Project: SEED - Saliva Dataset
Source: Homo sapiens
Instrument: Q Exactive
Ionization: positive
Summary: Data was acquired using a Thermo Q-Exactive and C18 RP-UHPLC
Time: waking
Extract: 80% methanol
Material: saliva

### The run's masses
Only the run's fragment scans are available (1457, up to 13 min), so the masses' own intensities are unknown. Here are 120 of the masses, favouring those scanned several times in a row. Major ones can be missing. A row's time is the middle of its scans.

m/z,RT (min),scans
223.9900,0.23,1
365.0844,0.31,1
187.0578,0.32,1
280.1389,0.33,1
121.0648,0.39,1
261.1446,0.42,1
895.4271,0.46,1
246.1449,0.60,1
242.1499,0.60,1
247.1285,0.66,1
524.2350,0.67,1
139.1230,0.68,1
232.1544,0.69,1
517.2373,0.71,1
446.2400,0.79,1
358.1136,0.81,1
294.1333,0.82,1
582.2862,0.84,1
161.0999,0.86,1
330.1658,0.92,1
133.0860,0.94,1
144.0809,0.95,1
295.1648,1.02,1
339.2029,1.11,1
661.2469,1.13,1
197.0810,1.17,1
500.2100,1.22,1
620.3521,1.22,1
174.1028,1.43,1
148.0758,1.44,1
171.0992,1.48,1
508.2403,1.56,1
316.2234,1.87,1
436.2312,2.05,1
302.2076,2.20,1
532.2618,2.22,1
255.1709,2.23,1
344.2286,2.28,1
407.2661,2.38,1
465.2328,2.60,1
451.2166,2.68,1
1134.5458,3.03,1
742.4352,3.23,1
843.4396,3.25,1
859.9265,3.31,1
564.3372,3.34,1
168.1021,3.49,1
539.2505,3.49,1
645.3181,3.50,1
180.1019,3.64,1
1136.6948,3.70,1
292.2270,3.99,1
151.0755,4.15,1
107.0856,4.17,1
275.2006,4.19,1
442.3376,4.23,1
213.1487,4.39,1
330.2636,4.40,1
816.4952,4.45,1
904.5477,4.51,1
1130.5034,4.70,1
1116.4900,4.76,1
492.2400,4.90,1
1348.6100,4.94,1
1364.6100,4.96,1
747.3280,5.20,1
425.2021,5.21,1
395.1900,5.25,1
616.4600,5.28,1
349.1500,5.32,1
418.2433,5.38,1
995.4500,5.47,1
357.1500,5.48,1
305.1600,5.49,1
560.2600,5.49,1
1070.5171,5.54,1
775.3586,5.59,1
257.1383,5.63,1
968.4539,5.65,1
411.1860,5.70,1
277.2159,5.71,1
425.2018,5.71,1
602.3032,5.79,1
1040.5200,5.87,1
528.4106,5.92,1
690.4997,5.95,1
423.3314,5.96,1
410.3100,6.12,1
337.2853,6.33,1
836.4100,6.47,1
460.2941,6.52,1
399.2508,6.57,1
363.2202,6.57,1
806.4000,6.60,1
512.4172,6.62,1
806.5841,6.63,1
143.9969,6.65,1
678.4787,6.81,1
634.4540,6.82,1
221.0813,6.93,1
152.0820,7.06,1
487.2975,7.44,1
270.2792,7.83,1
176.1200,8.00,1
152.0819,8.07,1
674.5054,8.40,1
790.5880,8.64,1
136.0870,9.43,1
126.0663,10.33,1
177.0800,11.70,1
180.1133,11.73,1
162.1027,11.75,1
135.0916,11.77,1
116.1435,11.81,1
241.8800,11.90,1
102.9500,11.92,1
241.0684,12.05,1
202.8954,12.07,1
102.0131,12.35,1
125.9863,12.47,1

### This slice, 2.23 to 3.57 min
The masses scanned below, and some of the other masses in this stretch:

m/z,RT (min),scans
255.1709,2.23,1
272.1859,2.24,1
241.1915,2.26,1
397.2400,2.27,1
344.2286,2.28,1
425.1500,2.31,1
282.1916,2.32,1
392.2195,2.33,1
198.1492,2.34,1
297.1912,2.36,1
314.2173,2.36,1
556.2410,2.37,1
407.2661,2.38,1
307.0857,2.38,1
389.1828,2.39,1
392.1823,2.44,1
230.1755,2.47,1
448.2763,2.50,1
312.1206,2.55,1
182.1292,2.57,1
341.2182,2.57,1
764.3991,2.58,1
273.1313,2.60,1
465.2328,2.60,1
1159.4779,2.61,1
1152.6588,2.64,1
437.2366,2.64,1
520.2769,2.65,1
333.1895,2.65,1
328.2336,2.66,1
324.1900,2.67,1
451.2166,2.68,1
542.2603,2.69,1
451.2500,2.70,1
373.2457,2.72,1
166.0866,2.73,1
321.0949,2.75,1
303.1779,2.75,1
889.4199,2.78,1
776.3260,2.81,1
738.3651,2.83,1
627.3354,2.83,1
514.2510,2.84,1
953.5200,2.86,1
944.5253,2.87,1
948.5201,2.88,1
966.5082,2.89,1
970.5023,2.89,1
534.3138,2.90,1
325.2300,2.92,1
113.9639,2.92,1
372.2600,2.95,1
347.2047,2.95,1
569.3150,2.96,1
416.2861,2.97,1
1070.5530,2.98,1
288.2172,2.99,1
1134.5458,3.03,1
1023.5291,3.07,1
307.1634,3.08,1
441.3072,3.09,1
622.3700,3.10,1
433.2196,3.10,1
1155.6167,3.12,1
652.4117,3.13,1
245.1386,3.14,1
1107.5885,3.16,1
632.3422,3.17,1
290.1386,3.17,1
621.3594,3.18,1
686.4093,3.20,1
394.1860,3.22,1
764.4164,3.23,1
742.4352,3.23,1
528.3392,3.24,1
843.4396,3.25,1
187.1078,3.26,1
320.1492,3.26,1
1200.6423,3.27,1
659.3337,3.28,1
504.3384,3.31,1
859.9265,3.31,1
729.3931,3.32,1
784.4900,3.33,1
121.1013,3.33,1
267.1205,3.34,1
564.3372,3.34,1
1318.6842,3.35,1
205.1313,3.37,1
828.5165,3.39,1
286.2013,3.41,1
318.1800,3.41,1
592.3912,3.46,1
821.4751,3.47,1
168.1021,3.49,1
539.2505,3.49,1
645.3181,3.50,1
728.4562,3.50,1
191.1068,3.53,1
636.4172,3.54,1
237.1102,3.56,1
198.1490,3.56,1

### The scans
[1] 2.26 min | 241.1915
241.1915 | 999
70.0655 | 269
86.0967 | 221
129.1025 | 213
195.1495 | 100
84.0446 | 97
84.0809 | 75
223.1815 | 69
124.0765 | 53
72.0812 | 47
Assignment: Ion formula probably C13H25N2O2+. (p = 0.87).
Assigned peaks:
- 70.0655 = C4H8N+
- 72.0812 = C4H10N+
- 84.0446 = C4H6NO+
- 84.0809 = C5H10N+
- 86.0967 = C5H12N+
- 124.0765 = C7H10NO+
- 129.1025 = C6H13N2O+
- 195.1495 = C11H19N2O+ loss of C2H6O
- 223.1815 = C13H23N2O+ loss of H2O
- 241.1915 = C13H25N2O2+ (precursor)

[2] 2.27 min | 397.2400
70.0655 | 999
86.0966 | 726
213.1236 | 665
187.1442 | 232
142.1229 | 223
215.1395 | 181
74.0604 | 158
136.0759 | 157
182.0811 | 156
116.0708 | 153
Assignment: By mass alone: 142.1229 C8H16NO+, 136.0759 C8H10NO+, 116.0708 C5H10NO2+, 86.0966 C5H12N+, 74.0604 C3H8NO+, 70.0655 C4H8N+. No confident formula. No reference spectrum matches.

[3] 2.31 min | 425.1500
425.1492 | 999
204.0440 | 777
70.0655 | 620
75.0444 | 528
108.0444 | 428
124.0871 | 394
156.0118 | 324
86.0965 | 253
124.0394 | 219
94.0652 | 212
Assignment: Ion formula probably C18H25N4O6S+. (p = 0.61).
Possible structures for C18H24N4O6S [M+H]+ (probability):
- Cc1cc(C)nc(NS(=O)(=O)c2ccc(NC3OC(C)C(O)C(O)C3O)cc2)n1 (in silico): 0.16
- other: 0.84
Assigned peaks:
- 70.0655 = C4H8N+
- 75.0444 = C3H7O2+
- 86.0965 = C5H12N+
- 94.0652 = C6H8N+
- 108.0444 = C6H6NO+
- 124.0394 = C6H6NO2+
- 124.0871 = C6H10N3+
- 156.0118 = C6H6NO2S+
- 425.1492 = C18H25N4O6S+ (precursor)

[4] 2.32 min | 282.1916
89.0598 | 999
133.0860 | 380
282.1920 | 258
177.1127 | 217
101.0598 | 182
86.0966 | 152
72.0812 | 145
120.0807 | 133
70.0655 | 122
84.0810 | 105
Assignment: Ion C12H28NO6+, likely [M+NH4]+ of C12H24O6; structure open. (p = 0.83).
Possible structures (probability):
- 18-Crown-6, C1COCCOCCOCCOCCOCCO1 as [M+NH4]+: 0.44
- NCCOCCOCCOCCOCCOCCO as [M+H]+: 0.07
- other: 0.49
Assigned peaks:
- 89.0598 = C4H9O2+
- 101.0598 = C5H9O2+
- 133.0860 = C6H13O3+
- 177.1127 = C8H17O4+
- 282.1920 = C12H28NO6+ (precursor)

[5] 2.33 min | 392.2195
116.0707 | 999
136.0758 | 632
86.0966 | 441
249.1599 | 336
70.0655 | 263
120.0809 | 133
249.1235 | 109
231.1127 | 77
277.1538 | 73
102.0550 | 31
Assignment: Ion C20H30N3O5+, likely [M+H]+ of C20H29N3O5; structure open. (p = 0.94). Likely class: Carboxylic acids and derivatives.
Possible structures for C20H29N3O5 [M+H]+ (probability):
- Leu-Tyr-Pro, CC(C)CC(N)C(=O)NC(Cc1ccc(O)cc1)C(=O)N1CCCC1C(=O)O: 0.20
- Ile-Tyr-Pro, CCC(C)C(N)C(=O)NC(Cc1ccc(O)cc1)C(=O)N1CCCC1C(=O)O: 0.11
- other: 0.69
Assigned peaks:
- 70.0655 = C4H8N+
- 86.0966 = C5H12N+
- 116.0707 = C5H10NO2+
- 120.0809 = C8H10N+
- 136.0758 = C8H10NO+
- 231.1127 = C13H15N2O2+
- 249.1235 = C13H17N2O3+
- 249.1599 = C14H21N2O2+
- 277.1538 = C15H21N2O3+

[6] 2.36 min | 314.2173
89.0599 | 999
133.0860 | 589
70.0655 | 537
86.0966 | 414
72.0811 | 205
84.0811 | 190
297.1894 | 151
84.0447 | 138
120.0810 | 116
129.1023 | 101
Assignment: Composition C13H32NO7+; not identified further. This scan alone may not settle the call. (p = 0.98).
Assigned peaks:
- 89.0599 = C4H9O2+
- 133.0860 = C6H13O3+

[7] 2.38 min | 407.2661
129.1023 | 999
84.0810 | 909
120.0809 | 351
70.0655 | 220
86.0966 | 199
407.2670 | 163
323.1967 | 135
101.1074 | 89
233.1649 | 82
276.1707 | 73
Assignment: [M+H]+ of C21H34N4O4; a weak lead is Lys-Phe-Leu, CC(C)CC(NC(=O)C(Cc1ccccc1)NC(=O)C(N)CCCCN)C(=O)O or something close to it. (p = 0.52).
Possible structures for C21H34N4O4 [M+H]+ (probability):
- Lys-Phe-Leu, CC(C)CC(NC(=O)C(Cc1ccccc1)NC(=O)C(N)CCCCN)C(=O)O: 0.08
- Lys-Phe-Ile, CCC(C)C(NC(=O)C(Cc1ccccc1)NC(=O)C(N)CCCCN)C(=O)O: 0.05
- other: 0.87
Assigned peaks:
- 70.0655 = C4H8N+
- 84.0810 = C5H10N+
- 86.0966 = C5H12N+
- 101.1074 = C5H13N2+
- 120.0809 = C8H10N+
- 129.1023 = C6H13N2O+
- 233.1649 = C14H21N2O+
- 276.1707 = C15H22N3O2+
- 323.1967 = C17H27N2O4+ loss of C4H8N2
- 407.2670 = C21H35N4O4+ (precursor)

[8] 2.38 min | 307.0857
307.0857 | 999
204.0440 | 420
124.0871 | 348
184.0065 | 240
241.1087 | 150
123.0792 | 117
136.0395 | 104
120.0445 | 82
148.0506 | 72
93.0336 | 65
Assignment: Likely Cc1cc(C)nc(NS(=O)(=O)c2ccc(NC=O)cc2)n1 (C13H14N4O3S, [M+H]+). (p = 0.72). Likely class: Benzene and substituted derivatives.
Possible structures for C13H14N4O3S [M+H]+ (probability):
- Cc1cc(C)nc(NS(=O)(=O)c2ccc(NC=O)cc2)n1: 0.72
- other: 0.28
Assigned peaks:
- 93.0336 = C6H5O+
- 120.0445 = C7H6NO+ (piece *c1ccc(NC=O)cc1)
- 123.0792 = C6H9N3+•
- 124.0871 = C6H10N3+ (piece *Nc1nc(C)cc(C)n1)
- 136.0395 = C7H6NO2+
- 148.0506 = C7H6N3O+
- 184.0065 = C7H6NO3S+ (piece *S(=O)(=O)c1ccc(NC=O)cc1)
- 204.0440 = C6H10N3O3S+
- 241.1087 = C13H13N4O+ loss of H2O2S
- 307.0857 = C13H15N4O3S+ (precursor)

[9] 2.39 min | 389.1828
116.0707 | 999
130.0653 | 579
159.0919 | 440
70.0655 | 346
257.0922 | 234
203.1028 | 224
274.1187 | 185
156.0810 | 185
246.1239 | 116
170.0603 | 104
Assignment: [M+H]+ of C19H24N4O5; probably NC(Cc1c[nH]c2ccccc12)C(=O)NC(CO)C(=O)N1CCCC1C(=O)O or a near isomer. (p = 0.76).
Assigned peaks:
- 70.0655 = C4H8N+
- 116.0707 = C5H10NO2+
- 130.0653 = C9H8N+
- 156.0810 = C11H10N+
- 159.0919 = C10H11N2+
- 170.0603 = C11H8NO+
- 203.1028 = C8H15N2O4+
- 246.1239 = C13H16N3O2+
- 257.0922 = C14H13N2O3+
- 274.1187 = C14H16N3O3+

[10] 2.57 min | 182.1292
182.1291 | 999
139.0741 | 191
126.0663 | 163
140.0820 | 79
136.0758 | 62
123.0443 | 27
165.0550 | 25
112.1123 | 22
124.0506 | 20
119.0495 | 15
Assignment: Ion C9H16N3O+, likely [M+H]+ of C9H15N3O; structure open. (p = 0.87).
Assigned peaks:
- 112.1123 = C7H14N+ loss of C2H2N2O
- 124.0506 = C5H6N3O+ loss of C4H10
- 126.0663 = C5H8N3O+ loss of C4H8
- 136.0758 = C8H10NO+ loss of CH6N2
- 139.0741 = C6H9N3O+•
- 140.0820 = C6H10N3O+ loss of C3H6
- 182.1291 = C9H16N3O+ (precursor)

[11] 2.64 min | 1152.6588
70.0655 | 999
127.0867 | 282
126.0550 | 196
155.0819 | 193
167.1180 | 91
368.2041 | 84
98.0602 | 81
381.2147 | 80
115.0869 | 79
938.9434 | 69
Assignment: By mass alone: 167.1180 C9H15N2O+, 155.0819 C7H11N2O2+, 127.0867 C6H11N2O+, 126.0550 C6H8NO2+, 115.0869 C5H11N2O+, 98.0602 C5H8NO+, 70.0655 C4H8N+. No confident formula. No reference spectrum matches.

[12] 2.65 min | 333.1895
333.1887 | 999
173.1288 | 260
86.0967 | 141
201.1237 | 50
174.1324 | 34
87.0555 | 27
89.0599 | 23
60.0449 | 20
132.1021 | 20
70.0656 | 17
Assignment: By mass alone: 173.1288 C8H17N2O2+, 132.1021 C6H14NO2+, 89.0599 C4H9O2+, 87.0555 C3H7N2O+, 86.0967 C5H12N+, 70.0656 C4H8N+, 60.0449 C2H6NO+. No confident formula. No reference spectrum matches.

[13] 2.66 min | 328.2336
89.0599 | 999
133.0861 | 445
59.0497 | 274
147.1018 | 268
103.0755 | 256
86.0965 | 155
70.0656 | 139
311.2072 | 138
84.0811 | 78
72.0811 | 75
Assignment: [M+NH4]+ of C14H30O7; best candidate, uncertain: COCCOCCOCCOCCOCCOCCOC. (p = 0.57).
Possible structures for C14H30O7 [M+NH4]+ (probability):
- COCCOCCOCCOCCOCCOCCOC: 0.57
- other: 0.43
Assigned peaks:
- 59.0497 = C3H7O+
- 89.0599 = C4H9O2+
- 103.0755 = C5H11O2+
- 133.0861 = C6H13O3+
- 147.1018 = C7H15O3+
- 311.2072 = C14H31O7+ loss of NH3

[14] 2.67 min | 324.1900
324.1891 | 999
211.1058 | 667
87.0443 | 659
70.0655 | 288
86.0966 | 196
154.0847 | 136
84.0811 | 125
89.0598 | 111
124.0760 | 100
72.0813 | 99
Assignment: Ion C14H27N3NaO4+, likely [M+Na]+ of C14H27N3O4; structure open. (p = 0.90).
Assigned peaks:
- 70.0655 = C4H8N+
- 72.0813 = C4H10N+
- 84.0811 = C5H10N+
- 86.0966 = C5H12N+
- 87.0443 = C4H7O2+
- 124.0760 = C7H10NO+
- 154.0847 = C6H13NNaO2+
- 211.1058 = C8H16N2NaO3+
- 324.1891 = C14H27N3NaO4+ (precursor)

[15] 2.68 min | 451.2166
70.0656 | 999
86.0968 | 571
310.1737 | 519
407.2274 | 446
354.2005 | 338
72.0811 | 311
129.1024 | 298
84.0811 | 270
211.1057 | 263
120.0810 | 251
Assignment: Neutral losses: CO2 to 407.2274. By mass alone: 129.1024 C6H13N2O+, 120.0810 C8H10N+, 86.0968 C5H12N+, 84.0811 C5H10N+, 72.0811 C4H10N+, 70.0656 C4H8N+. No confident formula. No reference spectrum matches.

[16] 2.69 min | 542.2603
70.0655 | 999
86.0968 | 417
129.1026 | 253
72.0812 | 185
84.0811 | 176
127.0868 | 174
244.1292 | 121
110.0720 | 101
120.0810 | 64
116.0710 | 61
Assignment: Ion C25H37N5NaO7+, likely [M+Na]+ of C25H37N5O7; structure open. (p = 0.82). Likely class: Polypeptides. This ion alone may not settle the call.
Assigned peaks:
- 70.0655 = C4H8N+
- 72.0812 = C4H10N+
- 84.0811 = C5H10N+
- 86.0968 = C5H12N+
- 110.0720 = C5H8N3+
- 116.0710 = C5H10NO2+
- 120.0810 = C8H10N+
- 127.0868 = C6H11N2O+
- 129.1026 = C6H13N2O+
- 244.1292 = C10H18N3O4+

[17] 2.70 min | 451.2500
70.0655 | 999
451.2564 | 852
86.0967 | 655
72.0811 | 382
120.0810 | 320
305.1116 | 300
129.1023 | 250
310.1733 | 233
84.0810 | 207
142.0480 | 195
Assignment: By mass alone: 129.1023 C6H13N2O+, 120.0810 C8H10N+, 86.0967 C5H12N+, 84.0810 C5H10N+, 72.0811 C4H10N+, 70.0655 C4H8N+. No confident formula. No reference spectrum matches.

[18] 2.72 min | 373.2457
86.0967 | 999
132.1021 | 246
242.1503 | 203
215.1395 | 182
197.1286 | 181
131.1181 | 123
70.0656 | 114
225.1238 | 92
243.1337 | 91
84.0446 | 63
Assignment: [M+H]+ of C17H32N4O5; a weak lead is Gln-Leu-Ile, CCC(C)C(NC(=O)C(CC(C)C)NC(=O)C(N)CCC(N)=O)C(=O)O or something close to it. (p = 0.51).
Assigned peaks:
- 70.0656 = C4H8N+
- 84.0446 = C4H6NO+
- 86.0967 = C5H12N+
- 131.1181 = C6H15N2O+
- 132.1021 = C6H14NO2+
- 197.1286 = C10H17N2O2+
- 215.1395 = C10H19N2O3+
- 225.1238 = C11H17N2O3+
- 242.1503 = C11H20N3O3+
- 243.1337 = C11H19N2O4+

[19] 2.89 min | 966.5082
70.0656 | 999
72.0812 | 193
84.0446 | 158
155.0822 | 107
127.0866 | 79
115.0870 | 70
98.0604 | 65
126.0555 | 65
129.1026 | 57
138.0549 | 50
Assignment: By mass alone: 155.0822 C7H11N2O2+, 129.1026 C6H13N2O+, 127.0866 C6H11N2O+, 126.0555 C6H8NO2+, 115.0870 C5H11N2O+, 98.0604 C5H8NO+, 84.0446 C4H6NO+, 72.0812 C4H10N+, 70.0656 C4H8N+. No confident formula. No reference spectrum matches.

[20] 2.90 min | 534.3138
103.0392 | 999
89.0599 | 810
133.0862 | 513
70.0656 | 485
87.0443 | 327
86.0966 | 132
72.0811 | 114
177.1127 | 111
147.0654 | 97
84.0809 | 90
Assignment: Ion formula probably C22H48NO13+. (p = 0.54).
Assigned peaks:
- 87.0443 = C4H7O2+
- 89.0599 = C4H9O2+
- 103.0392 = C4H7O3+
- 133.0862 = C6H13O3+
- 147.0654 = C6H11O4+
- 177.1127 = C8H17O4+

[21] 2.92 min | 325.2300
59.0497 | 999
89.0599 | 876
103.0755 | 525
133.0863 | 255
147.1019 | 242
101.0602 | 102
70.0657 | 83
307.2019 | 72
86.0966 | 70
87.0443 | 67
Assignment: By mass alone: 103.0755 C5H11O2+, 101.0602 C5H9O2+, 89.0599 C4H9O2+, 87.0443 C4H7O2+, 86.0966 C5H12N+, 70.0657 C4H8N+, 59.0497 C3H7O+. No confident formula. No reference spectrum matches.

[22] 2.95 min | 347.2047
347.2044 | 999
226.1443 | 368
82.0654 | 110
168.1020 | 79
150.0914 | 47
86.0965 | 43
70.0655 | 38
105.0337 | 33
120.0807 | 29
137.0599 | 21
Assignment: By mass alone: 150.0914 C9H12NO+, 120.0807 C8H10N+, 86.0965 C5H12N+, 82.0654 C5H8N+, 70.0655 C4H8N+. No confident formula. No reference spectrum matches.

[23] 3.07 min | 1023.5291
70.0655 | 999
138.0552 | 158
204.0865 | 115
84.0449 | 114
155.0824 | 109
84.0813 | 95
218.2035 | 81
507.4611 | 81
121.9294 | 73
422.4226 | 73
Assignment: By mass alone: 138.0552 C7H8NO2+, 84.0813 C5H10N+, 84.0449 C4H6NO+, 70.0655 C4H8N+. No confident formula. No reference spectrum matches.

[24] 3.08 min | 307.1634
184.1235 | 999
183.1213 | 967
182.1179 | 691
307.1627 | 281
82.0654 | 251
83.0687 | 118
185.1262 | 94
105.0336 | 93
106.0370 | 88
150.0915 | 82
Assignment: By mass alone: 150.0915 C9H12NO+, 82.0654 C5H8N+. No confident formula. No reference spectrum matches.

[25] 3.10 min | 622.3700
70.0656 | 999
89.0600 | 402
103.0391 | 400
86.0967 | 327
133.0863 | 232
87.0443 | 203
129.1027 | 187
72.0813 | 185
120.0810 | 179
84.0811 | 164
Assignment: By mass alone: 133.0863 C6H13O3+, 129.1027 C6H13N2O+, 120.0810 C8H10N+, 103.0391 C4H7O3+, 89.0600 C4H9O2+, 87.0443 C4H7O2+, 86.0967 C5H12N+, 84.0811 C5H10N+, 72.0813 C4H10N+, 70.0656 C4H8N+. Formula candidates: C32H52N3O9+ 0.40. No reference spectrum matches.

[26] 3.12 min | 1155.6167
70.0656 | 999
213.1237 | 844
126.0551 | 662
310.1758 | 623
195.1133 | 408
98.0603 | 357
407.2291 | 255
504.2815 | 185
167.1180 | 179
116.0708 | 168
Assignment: By mass alone: 167.1180 C9H15N2O+, 126.0551 C6H8NO2+, 116.0708 C5H10NO2+, 98.0603 C5H8NO+, 70.0656 C4H8N+. No confident formula. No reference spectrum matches.

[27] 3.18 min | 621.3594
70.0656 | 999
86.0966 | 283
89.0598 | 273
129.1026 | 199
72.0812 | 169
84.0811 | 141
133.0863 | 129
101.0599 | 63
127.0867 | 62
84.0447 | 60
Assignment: Ion C30H49N6O8+, likely [M+H]+ of C30H48N6O8; structure open. This scan alone may not settle the call. (p = 0.70).
Assigned peaks:
- 70.0656 = C4H8N+
- 72.0812 = C4H10N+
- 84.0447 = C4H6NO+
- 84.0811 = C5H10N+
- 86.0966 = C5H12N+
- 101.0599 = C5H9O2+
- 127.0867 = C6H11N2O+
- 129.1026 = C6H13N2O+

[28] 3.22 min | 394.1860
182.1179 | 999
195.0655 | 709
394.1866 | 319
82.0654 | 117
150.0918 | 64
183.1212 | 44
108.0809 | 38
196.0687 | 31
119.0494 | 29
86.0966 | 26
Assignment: Composition C20H28NO7+; not identified further. (p = 1.00).
Assigned peaks:
- 82.0654 = C5H8N+
- 150.0918 = C9H12NO+
- 182.1179 = C10H16NO2+
- 195.0655 = C10H11O4+
- 394.1866 = C20H28NO7+ (precursor)

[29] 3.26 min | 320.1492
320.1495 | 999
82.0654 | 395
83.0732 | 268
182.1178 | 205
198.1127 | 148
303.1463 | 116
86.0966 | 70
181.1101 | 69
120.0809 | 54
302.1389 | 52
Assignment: [M+H]+ of C17H21NO5; best candidate, uncertain: COC(=O)C1C(OC(=O)c2ccccc2)CC2CCC1[N+]2(C)[O-]. (p = 0.67).
Possible structures for C17H21NO5 [M+H]+ (probability):
- COC(=O)C1C(OC(=O)c2ccccc2)CC2CCC1[N+]2(C)[O-]: 0.67
- other: 0.33
Assigned peaks:
- 82.0654 = C5H8N+
- 86.0966 = C5H12N+
- 120.0809 = C8H10N+
- 181.1101 = C10H15NO2+•
- 182.1178 = C10H16NO2+
- 198.1127 = C10H16NO3+
- 302.1389 = C17H20NO4+ loss of H2O
- 303.1463 = C17H21NO4+•
- 320.1495 = C17H22NO5+ (precursor)

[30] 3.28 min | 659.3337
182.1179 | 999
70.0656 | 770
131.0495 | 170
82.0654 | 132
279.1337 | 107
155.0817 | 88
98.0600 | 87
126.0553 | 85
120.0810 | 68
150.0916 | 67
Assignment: Ion formula probably C38H47N2O8+. (p = 0.64).
Assigned peaks:
- 70.0656 = C4H8N+
- 82.0654 = C5H8N+
- 98.0600 = C5H8NO+
- 120.0810 = C8H10N+
- 126.0553 = C6H8NO2+
- 131.0495 = C9H7O+
- 150.0916 = C9H12NO+
- 155.0817 = C7H11N2O2+
- 182.1179 = C10H16NO2+
- 279.1337 = C14H19N2O4+

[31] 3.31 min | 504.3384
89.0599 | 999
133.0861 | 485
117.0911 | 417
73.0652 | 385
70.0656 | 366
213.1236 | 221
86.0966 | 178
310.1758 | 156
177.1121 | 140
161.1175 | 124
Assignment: Composition C22H50NO11+; not identified further. (p = 0.99).
Assigned peaks:
- 73.0652 = C4H9O+
- 89.0599 = C4H9O2+
- 117.0911 = C6H13O2+
- 133.0861 = C6H13O3+
- 161.1175 = C8H17O3+
- 177.1121 = C8H17O4+

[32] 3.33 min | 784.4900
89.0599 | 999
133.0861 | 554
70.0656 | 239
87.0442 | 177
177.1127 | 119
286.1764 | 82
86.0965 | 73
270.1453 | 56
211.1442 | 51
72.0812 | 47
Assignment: Composition C34H74NO18+; not identified further. (p = 0.98).
Assigned peaks:
- 87.0442 = C4H7O2+
- 89.0599 = C4H9O2+
- 133.0861 = C6H13O3+
- 177.1127 = C8H17O4+

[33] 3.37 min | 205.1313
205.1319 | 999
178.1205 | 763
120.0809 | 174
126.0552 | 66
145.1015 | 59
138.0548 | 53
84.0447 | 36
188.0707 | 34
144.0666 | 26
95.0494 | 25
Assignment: Composition C10H18N2NaO+; not identified further. This scan alone may not settle the call. (p = 0.92).
Assigned peaks:
- 84.0447 = C4H6NO+
- 120.0809 = C8H10N+
- 178.1205 = C9H17NNaO+ loss of HCN
- 205.1319 = C10H18N2NaO+ (precursor)

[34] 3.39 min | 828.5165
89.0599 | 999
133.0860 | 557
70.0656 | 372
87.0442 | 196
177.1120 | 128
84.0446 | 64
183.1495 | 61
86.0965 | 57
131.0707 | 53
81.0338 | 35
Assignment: Ion formula probably C36H78NO19+. (p = 0.81).
Assigned peaks:
- 87.0442 = C4H7O2+
- 89.0599 = C4H9O2+
- 131.0707 = C6H11O3+
- 133.0860 = C6H13O3+
- 177.1120 = C8H17O4+

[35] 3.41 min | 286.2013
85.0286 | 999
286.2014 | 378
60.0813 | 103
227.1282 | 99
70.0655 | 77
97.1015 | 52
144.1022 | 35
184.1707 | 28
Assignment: Composition C15H28NO4+; not identified further. (p = 1.00). Likely class: Fatty Acyls.
Assigned peaks:
- 60.0813 = C3H10N+
- 70.0655 = C4H8N+
- 85.0286 = C4H5O2+
- 97.1015 = C7H13+
- 227.1282 = C12H19O4+ loss of C3H9N
- 286.2014 = C15H28NO4+ (precursor)

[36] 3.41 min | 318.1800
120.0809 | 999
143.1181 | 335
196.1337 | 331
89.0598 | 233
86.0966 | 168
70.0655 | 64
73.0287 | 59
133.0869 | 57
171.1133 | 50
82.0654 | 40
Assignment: By mass alone: 171.1133 C8H15N2O2+, 143.1181 C7H15N2O+, 120.0809 C8H10N+, 89.0598 C4H9O2+, 86.0966 C5H12N+, 73.0287 C3H5O2+, 70.0655 C4H8N+. No confident formula. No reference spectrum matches.

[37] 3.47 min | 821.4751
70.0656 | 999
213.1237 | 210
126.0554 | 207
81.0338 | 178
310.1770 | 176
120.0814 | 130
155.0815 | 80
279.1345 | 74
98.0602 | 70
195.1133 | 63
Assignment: By mass alone: 155.0815 C7H11N2O2+, 126.0554 C6H8NO2+, 120.0814 C8H10N+, 98.0602 C5H8NO+, 81.0338 C5H5O+, 70.0656 C4H8N+. No confident formula. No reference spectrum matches.

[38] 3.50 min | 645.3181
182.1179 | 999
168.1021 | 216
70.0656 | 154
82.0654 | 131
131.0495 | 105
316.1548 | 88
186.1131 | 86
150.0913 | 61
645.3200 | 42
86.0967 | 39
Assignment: Composition C37H45N2O8+; not identified further. (p = 0.99).
Assigned peaks:
- 70.0656 = C4H8N+
- 82.0654 = C5H8N+
- 131.0495 = C9H7O+
- 150.0913 = C9H12NO+
- 168.1021 = C9H14NO2+
- 182.1179 = C10H16NO2+
- 186.1131 = C9H16NO3+
- 316.1548 = C18H22NO4+
- 645.3200 = C37H45N2O8+ (precursor)

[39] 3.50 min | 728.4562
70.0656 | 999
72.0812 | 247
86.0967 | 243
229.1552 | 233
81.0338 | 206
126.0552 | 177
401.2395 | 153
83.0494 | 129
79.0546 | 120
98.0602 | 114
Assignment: By mass alone: 126.0552 C6H8NO2+, 98.0602 C5H8NO+, 86.0967 C5H12N+, 83.0494 C5H7O+, 81.0338 C5H5O+, 79.0546 C6H7+, 72.0812 C4H10N+, 70.0656 C4H8N+. No confident formula. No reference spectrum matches.

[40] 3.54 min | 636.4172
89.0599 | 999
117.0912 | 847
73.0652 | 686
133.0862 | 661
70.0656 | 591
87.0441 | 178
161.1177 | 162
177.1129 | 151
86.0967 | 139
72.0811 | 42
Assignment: Composition C28H62NO14+; not identified further. (p = 0.91).
Assigned peaks:
- 73.0652 = C4H9O+
- 87.0441 = C4H7O2+
- 89.0599 = C4H9O2+
- 117.0912 = C6H13O2+
- 133.0862 = C6H13O3+
- 161.1177 = C8H17O3+
- 177.1129 = C8H17O4+

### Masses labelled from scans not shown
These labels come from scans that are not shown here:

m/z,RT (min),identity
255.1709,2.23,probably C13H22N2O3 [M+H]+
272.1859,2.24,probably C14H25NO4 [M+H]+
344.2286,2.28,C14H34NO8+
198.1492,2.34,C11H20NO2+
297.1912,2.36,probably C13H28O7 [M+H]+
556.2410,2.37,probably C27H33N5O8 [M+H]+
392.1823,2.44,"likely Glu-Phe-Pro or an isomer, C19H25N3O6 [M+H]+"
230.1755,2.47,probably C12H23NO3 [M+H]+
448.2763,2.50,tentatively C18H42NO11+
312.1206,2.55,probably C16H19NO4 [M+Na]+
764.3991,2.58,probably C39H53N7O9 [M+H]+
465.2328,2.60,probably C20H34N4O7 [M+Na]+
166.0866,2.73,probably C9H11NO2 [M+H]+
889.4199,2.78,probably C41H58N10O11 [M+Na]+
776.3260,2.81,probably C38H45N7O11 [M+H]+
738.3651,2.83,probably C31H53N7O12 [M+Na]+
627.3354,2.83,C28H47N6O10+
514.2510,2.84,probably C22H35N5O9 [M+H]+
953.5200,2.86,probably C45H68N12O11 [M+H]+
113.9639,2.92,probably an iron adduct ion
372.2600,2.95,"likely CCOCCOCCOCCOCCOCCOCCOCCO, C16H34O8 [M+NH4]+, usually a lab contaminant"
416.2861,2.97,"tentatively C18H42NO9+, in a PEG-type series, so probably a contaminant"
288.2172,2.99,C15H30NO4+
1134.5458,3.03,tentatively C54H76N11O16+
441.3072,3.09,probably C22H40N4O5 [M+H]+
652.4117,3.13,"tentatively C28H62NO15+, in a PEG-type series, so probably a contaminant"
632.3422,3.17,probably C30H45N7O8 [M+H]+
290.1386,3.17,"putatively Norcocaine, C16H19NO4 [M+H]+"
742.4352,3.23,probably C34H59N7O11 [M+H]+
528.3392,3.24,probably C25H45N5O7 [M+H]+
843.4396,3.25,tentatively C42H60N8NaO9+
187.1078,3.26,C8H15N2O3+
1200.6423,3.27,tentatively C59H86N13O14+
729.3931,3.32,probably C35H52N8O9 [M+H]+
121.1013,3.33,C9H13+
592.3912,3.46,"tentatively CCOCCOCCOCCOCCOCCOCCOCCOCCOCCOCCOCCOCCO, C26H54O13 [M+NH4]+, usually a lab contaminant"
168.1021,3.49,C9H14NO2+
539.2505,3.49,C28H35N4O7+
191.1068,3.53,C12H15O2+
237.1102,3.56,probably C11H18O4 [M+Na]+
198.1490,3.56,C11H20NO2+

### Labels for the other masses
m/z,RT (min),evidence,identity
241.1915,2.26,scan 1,tentatively C13H25N2O2+
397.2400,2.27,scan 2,no label
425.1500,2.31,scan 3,tentatively C18H25N4O6S+
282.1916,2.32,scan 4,probably C12H24O6 [M+NH4]+
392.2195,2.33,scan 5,probably C20H29N3O5 [M+H]+
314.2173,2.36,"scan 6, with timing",probably [M+NH4]+ of the molecule that gives 297.1912 (C13H28O7)
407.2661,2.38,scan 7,"tentatively Lys-Phe-Leu or an isomer, C21H34N4O4 [M+H]+"
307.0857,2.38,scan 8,"likely Cc1cc(C)nc(NS(=O)(=O)c2ccc(NC=O)cc2)n1, C13H14N4O3S [M+H]+"
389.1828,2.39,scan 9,"likely NC(Cc1c[nH]c2ccccc12)C(=O)NC(CO)C(=O)N1CCCC1C(=O)O or an isomer, C19H24N4O5 [M+H]+"
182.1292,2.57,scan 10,probably C9H15N3O [M+H]+
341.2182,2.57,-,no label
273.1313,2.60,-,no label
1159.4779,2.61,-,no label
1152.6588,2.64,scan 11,no label
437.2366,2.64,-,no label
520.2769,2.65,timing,probably [M+H]+ of the molecule that gives 542.2603 (C25H37N5O7)
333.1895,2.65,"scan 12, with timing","probably [M+Na]+ of the molecule that gives 328.2336 (tentatively COCCOCCOCCOCCOCCOCCOC), usually a lab contaminant"
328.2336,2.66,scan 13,"tentatively COCCOCCOCCOCCOCCOCCOC, C14H30O7 [M+NH4]+, usually a lab contaminant"
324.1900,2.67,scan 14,probably C14H27N3O4 [M+Na]+
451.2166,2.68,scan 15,no label
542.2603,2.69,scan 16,probably C25H37N5O7 [M+Na]+
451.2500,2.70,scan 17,no label
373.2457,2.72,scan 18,"tentatively Gln-Leu-Ile or an isomer, C17H32N4O5 [M+H]+"
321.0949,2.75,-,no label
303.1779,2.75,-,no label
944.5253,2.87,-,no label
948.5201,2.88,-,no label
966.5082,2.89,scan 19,no label
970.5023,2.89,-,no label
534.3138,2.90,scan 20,tentatively C22H48NO13+
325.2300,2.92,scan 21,no label
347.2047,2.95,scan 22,no label
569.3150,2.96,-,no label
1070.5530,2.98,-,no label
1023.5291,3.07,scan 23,no label
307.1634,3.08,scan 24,no label
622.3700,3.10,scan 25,no label
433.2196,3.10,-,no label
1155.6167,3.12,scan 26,no label
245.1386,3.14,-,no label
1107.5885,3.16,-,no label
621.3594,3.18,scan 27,probably C30H48N6O8 [M+H]+
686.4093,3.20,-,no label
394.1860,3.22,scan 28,C20H28NO7+
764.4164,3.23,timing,probably [M+Na]+ of the molecule that gives 742.4352 (C34H59N7O11)
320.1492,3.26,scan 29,"tentatively COC(=O)C1C(OC(=O)c2ccccc2)CC2CCC1[N+]2(C)[O-], C17H21NO5 [M+H]+"
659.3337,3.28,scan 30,tentatively C38H47N2O8+
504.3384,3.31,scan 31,"C22H50NO11+, in a PEG-type series, so probably a contaminant"
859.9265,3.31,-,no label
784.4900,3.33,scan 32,C34H74NO18+
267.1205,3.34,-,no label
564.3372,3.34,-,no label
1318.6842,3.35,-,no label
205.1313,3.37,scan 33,probably C10H18N2NaO+
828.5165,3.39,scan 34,tentatively C36H78NO19+
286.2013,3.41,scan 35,C15H28NO4+
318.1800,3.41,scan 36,no label
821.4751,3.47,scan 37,no label
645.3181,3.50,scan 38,C37H45N2O8+
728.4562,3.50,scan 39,no label
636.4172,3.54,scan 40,"C28H62NO14+, in a PEG-type series, so probably a contaminant"

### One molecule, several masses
- At 2.36 min, 2 masses probably come from one molecule, C13H28O7: 297.1912 [M+H]+ and 314.2173 [M+NH4]+.
- At 2.66 min, 2 masses probably come from one molecule, tentatively COCCOCCOCCOCCOCCOCCOC (C14H30O7), usually a lab contaminant: 328.2336 [M+NH4]+ and 333.1895 [M+Na]+.
- At 2.69 min, 2 masses probably come from one molecule, C25H37N5O7: 542.2603 [M+Na]+ and 520.2769 [M+H]+.
- At 3.23 min, 2 masses probably come from one molecule, C34H59N7O11: 742.4352 [M+H]+ and 764.4164 [M+Na]+.